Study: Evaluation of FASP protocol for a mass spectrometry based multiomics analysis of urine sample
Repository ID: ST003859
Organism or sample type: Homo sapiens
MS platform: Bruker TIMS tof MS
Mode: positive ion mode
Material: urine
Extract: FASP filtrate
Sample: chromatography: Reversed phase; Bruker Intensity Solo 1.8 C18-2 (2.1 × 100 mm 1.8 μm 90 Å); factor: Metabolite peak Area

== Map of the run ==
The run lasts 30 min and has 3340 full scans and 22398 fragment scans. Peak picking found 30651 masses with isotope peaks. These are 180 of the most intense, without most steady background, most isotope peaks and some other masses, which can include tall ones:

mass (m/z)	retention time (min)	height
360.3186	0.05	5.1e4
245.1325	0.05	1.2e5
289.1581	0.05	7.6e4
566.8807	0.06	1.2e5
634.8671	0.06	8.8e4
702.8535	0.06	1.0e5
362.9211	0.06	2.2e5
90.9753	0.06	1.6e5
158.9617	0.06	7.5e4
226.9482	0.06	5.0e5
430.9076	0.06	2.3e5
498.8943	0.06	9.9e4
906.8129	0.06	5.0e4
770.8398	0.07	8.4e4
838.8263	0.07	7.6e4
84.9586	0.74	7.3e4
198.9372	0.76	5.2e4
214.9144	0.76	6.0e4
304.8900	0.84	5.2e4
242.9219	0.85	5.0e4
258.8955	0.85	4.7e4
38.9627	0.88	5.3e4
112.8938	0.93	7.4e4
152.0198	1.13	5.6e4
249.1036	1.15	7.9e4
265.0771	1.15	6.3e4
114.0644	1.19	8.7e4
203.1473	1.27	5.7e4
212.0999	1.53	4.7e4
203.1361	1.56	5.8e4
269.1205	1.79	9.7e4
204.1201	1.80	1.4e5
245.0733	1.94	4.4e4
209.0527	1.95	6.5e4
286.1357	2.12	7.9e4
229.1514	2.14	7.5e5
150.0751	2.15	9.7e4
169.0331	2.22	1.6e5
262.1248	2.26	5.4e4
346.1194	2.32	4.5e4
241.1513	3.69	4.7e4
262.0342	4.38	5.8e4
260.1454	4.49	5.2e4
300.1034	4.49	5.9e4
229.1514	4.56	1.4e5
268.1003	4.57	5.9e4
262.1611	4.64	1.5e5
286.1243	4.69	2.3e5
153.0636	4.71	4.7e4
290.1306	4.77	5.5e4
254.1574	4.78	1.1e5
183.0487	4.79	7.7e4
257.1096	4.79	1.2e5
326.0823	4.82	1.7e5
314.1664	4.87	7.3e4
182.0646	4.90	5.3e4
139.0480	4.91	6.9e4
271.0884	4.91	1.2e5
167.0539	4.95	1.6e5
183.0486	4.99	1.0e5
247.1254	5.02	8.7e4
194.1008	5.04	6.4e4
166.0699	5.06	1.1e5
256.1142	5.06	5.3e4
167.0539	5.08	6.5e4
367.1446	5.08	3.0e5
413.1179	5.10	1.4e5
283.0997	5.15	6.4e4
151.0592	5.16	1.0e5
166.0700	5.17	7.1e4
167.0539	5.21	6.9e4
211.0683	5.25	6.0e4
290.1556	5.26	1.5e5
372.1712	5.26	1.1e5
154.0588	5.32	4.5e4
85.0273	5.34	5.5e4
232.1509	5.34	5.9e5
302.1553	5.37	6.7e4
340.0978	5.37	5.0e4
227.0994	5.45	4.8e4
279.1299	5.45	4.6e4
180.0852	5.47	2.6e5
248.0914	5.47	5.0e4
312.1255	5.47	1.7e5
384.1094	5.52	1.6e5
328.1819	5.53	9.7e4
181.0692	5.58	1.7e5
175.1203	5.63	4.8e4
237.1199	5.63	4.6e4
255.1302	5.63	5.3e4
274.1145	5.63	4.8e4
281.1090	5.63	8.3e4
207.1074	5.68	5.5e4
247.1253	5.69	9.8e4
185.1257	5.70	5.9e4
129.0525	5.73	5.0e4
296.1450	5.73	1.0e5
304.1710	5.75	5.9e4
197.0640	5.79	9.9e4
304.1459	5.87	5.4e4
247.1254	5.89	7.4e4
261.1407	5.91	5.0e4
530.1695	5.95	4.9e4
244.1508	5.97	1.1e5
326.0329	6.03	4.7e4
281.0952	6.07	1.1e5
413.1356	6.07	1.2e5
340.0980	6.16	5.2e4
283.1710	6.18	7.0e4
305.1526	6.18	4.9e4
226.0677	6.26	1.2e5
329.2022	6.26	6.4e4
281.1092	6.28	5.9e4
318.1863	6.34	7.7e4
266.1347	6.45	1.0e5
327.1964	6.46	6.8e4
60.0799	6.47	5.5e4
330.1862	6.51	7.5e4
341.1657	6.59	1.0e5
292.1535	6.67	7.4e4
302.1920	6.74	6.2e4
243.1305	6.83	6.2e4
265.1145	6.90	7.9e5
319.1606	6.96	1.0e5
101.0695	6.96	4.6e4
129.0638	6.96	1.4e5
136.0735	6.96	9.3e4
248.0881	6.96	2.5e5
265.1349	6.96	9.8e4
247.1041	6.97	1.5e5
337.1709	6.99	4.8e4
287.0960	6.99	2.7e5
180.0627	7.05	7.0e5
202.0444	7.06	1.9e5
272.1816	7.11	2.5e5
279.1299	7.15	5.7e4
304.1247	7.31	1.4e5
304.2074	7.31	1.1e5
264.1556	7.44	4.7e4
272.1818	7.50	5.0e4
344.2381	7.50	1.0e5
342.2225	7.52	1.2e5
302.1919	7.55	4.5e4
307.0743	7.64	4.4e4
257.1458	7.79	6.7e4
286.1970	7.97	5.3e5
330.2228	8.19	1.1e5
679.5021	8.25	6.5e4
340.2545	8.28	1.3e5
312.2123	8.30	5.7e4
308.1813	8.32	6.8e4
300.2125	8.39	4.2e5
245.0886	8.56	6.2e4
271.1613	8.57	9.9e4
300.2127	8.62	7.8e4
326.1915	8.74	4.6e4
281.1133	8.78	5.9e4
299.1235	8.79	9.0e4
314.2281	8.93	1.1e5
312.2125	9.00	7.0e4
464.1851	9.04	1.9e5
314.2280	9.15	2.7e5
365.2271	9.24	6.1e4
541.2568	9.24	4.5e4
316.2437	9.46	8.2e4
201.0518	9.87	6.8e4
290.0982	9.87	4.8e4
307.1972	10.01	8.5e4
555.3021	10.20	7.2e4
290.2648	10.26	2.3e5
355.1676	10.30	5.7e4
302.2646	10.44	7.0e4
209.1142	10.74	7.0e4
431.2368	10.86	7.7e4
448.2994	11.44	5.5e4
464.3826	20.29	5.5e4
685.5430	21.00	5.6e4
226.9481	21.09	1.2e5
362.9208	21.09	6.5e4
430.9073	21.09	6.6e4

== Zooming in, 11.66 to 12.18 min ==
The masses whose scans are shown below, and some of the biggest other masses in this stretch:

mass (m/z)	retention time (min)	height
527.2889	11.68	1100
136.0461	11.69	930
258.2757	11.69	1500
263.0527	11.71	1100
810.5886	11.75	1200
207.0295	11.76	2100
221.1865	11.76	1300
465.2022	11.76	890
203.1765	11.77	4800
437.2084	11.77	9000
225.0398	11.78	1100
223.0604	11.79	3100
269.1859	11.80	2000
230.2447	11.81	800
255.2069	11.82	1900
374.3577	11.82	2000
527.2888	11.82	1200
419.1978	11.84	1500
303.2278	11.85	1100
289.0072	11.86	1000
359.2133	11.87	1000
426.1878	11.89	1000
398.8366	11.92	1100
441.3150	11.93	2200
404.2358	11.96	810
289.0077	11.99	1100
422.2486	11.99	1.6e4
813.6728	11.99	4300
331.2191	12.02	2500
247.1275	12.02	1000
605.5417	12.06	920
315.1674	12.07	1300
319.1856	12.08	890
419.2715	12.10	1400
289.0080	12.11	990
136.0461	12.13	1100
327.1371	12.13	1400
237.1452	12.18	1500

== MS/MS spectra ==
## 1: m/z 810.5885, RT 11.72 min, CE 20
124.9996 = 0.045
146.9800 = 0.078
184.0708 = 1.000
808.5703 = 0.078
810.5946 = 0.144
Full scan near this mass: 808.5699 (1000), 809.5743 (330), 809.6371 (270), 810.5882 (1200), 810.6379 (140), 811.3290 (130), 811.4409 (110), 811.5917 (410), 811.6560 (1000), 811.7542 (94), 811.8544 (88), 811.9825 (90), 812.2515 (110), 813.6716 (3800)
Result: Ion C46H85NO8P+, likely [M+H]+ of C46H84NO8P; structure open. Likely class: Glycerophospholipids. This scan alone may not settle the call.
Fragment ions: 810.5946 C46H85NO8P+ precursor; 184.0708 C5H15NO4P+; 124.9996 C2H6O4P+

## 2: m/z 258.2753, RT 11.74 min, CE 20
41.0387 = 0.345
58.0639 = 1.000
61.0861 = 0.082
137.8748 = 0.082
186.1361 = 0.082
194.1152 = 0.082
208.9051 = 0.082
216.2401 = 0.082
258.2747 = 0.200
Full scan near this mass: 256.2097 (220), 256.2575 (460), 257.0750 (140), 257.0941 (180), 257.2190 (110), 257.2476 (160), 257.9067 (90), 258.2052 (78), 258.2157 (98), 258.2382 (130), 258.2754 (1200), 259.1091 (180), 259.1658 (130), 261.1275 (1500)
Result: Candidate ion formulas, none certain: C16H36NO+ 0.26. Small ions: 58.0639 C3H8N+, 41.0387 C3H5+.

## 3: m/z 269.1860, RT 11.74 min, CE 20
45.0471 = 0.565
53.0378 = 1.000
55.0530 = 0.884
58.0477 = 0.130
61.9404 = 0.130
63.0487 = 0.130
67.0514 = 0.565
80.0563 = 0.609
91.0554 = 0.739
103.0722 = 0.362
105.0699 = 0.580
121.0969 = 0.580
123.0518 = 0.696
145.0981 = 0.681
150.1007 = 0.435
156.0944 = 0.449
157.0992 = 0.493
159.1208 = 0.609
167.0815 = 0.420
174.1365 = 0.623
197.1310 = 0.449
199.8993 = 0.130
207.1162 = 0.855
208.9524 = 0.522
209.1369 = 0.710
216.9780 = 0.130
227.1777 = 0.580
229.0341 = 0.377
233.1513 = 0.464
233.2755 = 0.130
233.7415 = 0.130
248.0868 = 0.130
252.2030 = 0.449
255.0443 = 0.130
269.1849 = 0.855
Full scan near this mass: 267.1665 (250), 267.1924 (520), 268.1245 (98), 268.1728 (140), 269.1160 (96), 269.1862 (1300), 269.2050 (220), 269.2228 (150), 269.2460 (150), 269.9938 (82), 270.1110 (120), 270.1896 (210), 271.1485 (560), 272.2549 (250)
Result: Candidate ion formulas, none certain: C19H25O+ 0.28. Mass differences fit C2H2O to 227.1777. Small ions: 55.0530 C4H7+.

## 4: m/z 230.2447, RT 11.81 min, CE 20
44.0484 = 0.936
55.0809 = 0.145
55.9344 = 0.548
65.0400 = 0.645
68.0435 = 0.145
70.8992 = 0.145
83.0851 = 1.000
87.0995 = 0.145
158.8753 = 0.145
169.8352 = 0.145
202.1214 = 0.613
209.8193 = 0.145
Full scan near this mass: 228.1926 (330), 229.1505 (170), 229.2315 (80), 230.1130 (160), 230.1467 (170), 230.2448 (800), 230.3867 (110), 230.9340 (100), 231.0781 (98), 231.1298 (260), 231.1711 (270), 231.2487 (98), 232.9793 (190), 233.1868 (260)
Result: Candidate ion formulas, none certain: C14H32NO+ 0.28. Small ions: 44.0484 C2H6N+.

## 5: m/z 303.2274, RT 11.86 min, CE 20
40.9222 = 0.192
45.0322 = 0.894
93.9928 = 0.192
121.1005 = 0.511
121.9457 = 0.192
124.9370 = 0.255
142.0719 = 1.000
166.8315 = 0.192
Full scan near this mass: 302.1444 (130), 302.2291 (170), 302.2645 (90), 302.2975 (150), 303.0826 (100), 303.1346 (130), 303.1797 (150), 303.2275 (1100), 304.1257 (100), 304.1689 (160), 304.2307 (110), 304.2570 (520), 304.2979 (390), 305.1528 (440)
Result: Candidate ion formulas, none certain: C15H31N2O4+ 0.29. Small ions: 45.0322 C2H5O+.

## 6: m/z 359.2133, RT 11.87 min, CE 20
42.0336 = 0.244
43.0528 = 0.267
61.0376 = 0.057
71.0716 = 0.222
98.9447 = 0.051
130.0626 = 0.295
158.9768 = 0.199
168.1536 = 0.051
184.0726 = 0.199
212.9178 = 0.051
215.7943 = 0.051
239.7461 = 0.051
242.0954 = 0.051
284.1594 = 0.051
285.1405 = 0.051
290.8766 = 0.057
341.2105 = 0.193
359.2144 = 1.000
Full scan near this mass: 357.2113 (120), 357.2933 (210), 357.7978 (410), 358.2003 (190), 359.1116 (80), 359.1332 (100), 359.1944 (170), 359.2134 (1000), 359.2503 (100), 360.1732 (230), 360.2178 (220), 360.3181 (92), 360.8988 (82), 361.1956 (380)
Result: Small ions: 43.0528 C3H7+, 42.0336 C2H4N+.

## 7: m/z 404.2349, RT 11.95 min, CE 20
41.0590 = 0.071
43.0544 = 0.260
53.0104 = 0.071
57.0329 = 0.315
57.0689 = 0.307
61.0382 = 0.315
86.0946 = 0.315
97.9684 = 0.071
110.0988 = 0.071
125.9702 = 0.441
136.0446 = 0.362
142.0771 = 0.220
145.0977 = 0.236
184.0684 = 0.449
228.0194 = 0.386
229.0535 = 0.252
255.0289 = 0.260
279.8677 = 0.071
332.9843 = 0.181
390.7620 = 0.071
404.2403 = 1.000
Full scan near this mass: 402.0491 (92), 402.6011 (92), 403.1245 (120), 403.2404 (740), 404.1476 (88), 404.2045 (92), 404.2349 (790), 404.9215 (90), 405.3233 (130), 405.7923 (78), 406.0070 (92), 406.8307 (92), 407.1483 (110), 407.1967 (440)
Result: Small ions: 86.0946 C5H12N+, 57.0689 C4H9+, 57.0329 C3H5O+, 43.0544 C3H7+. Often a marker: 86.0946 (leucine or isoleucine immonium); isomers are possible.

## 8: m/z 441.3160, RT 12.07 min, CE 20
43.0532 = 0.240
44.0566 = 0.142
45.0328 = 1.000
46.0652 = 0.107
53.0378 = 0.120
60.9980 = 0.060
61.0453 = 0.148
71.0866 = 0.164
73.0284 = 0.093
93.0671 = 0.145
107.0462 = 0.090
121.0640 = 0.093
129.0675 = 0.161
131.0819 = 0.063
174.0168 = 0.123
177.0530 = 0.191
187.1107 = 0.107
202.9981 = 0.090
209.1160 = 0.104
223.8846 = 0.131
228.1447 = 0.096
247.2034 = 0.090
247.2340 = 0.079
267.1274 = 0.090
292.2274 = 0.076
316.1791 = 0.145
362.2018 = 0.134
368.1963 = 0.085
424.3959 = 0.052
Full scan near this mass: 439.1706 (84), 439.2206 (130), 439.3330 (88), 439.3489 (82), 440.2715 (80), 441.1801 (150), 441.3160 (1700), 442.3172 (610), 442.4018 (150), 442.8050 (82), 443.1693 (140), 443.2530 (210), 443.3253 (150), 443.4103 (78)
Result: Small ions: 73.0284 C3H5O2+, 71.0866 C5H11+, 46.0652 C2H8N+, 45.0328 C2H5O+, 43.0532 C3H7+.

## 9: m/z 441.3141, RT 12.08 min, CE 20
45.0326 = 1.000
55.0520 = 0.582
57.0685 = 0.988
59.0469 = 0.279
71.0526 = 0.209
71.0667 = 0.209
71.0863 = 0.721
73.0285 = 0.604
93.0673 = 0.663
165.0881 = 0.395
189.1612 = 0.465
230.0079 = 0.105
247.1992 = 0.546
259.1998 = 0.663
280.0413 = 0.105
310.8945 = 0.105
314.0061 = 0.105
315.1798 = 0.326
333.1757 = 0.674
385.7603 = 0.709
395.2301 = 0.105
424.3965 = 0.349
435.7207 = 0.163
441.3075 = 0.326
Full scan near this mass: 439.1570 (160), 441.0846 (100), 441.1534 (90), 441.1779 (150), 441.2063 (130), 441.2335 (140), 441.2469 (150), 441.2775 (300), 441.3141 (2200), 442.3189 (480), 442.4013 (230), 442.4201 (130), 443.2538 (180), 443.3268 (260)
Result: Small ions: 73.0285 C3H5O2+, 71.0863 C5H11+, 57.0685 C4H9+, 45.0326 C2H5O+.

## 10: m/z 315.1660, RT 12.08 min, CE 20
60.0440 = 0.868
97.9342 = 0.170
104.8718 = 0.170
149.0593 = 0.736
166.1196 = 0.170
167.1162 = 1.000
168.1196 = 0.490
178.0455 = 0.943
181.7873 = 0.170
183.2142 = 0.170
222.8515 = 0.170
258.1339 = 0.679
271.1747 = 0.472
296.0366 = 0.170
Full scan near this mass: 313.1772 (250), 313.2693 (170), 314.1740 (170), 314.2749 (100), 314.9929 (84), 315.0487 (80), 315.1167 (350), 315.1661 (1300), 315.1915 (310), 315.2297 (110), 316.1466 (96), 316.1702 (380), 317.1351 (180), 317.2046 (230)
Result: Mass differences fit CO2 to 271.1747. Small ions: 60.0440 C2H6NO+.

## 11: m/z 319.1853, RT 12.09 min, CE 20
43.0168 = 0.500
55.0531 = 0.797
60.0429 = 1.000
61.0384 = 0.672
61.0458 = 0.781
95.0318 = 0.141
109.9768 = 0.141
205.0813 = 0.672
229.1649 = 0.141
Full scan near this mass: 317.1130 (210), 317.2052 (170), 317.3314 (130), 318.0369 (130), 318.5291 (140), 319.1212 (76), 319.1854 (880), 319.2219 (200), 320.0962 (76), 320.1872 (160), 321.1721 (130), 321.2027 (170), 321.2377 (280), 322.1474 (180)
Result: Ion formula probably C19H27O4+. This scan alone may not settle the call. Some main peaks are unassigned, so the spectrum may be mixed.

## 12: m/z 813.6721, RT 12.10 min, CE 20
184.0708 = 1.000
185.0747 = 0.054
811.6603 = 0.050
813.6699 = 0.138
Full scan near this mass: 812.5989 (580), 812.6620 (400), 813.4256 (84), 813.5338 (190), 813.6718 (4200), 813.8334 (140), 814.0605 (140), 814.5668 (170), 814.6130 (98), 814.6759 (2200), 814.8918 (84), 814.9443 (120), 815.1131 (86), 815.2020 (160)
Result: Probably SM 42:2;O2, C47H93N2O6P, as [M+H]+.
Fragment ions: 184.0708 C5H15NO4P+

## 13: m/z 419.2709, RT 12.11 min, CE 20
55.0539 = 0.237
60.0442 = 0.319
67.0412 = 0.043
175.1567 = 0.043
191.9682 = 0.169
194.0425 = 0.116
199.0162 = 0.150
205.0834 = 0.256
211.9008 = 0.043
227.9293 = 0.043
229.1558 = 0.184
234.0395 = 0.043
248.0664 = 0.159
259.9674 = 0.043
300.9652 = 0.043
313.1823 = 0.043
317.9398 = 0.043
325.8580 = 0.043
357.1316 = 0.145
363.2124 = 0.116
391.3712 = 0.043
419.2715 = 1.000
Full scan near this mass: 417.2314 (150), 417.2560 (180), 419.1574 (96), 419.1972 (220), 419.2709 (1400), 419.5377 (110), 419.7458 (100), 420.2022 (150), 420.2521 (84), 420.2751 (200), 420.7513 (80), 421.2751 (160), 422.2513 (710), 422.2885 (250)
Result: Mass differences fit C4H8 to 363.2124. Small ions: 60.0442 C2H6NO+, 55.0539 C4H7+.

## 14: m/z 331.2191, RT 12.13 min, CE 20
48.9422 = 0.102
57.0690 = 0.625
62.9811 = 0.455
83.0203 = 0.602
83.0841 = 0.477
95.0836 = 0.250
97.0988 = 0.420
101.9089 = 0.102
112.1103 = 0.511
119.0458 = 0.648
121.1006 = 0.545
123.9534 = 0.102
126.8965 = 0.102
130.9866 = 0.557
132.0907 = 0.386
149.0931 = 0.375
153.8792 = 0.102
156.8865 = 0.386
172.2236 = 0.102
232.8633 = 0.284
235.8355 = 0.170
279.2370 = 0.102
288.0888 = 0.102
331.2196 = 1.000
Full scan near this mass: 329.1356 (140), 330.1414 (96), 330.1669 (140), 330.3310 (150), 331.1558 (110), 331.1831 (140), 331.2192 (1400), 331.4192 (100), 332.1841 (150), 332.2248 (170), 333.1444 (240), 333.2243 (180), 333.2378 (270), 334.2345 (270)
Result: Small ions: 112.1103 C7H14N+, 97.0988 C7H13+, 83.0841 C6H11+, 57.0690 C4H9+.

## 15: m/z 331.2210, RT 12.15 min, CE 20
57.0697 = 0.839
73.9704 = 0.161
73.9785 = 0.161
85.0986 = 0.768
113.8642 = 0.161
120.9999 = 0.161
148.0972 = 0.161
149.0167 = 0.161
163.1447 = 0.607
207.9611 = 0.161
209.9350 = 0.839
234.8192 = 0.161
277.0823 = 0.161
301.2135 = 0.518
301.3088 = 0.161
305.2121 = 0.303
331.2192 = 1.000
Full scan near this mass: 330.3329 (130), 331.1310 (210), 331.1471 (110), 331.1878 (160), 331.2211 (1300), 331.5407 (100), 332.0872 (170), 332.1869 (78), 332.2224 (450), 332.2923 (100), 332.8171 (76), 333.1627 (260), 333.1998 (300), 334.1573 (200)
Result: Mass differences fit CH2O to 301.2135. Small ions: 57.0697 C4H9+.

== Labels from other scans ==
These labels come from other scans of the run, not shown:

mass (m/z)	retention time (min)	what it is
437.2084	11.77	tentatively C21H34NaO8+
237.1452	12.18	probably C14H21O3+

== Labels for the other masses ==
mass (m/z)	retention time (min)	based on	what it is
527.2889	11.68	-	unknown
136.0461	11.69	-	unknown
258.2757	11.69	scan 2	unknown
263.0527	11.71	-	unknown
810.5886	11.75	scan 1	probably C46H84NO8P [M+H]+
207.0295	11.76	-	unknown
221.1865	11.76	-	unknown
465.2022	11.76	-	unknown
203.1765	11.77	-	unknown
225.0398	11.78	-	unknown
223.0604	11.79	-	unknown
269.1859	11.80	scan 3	unknown
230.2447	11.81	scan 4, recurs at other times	unknown (perhaps background, or a peak's tail)
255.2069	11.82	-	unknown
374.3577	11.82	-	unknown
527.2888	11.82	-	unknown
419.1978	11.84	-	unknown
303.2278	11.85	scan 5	unknown
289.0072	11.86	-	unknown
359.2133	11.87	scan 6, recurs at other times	unknown (perhaps background, or a peak's tail)
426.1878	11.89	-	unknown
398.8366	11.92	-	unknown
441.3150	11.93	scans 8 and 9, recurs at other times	unknown (perhaps background, or a peak's tail)
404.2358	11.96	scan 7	unknown
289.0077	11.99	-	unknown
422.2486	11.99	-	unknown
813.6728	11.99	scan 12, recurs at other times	likely SM 42:2;O2, C47H93N2O6P [M+H]+ (perhaps background, or a peak's tail)
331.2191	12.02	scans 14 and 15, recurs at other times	unknown (perhaps background, or a peak's tail)
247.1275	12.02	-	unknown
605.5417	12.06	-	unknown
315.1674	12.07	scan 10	unknown
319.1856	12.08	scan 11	tentatively C19H27O4+ (the spectrum may be mixed)
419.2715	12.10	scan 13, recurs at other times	unknown (perhaps background, or a peak's tail)
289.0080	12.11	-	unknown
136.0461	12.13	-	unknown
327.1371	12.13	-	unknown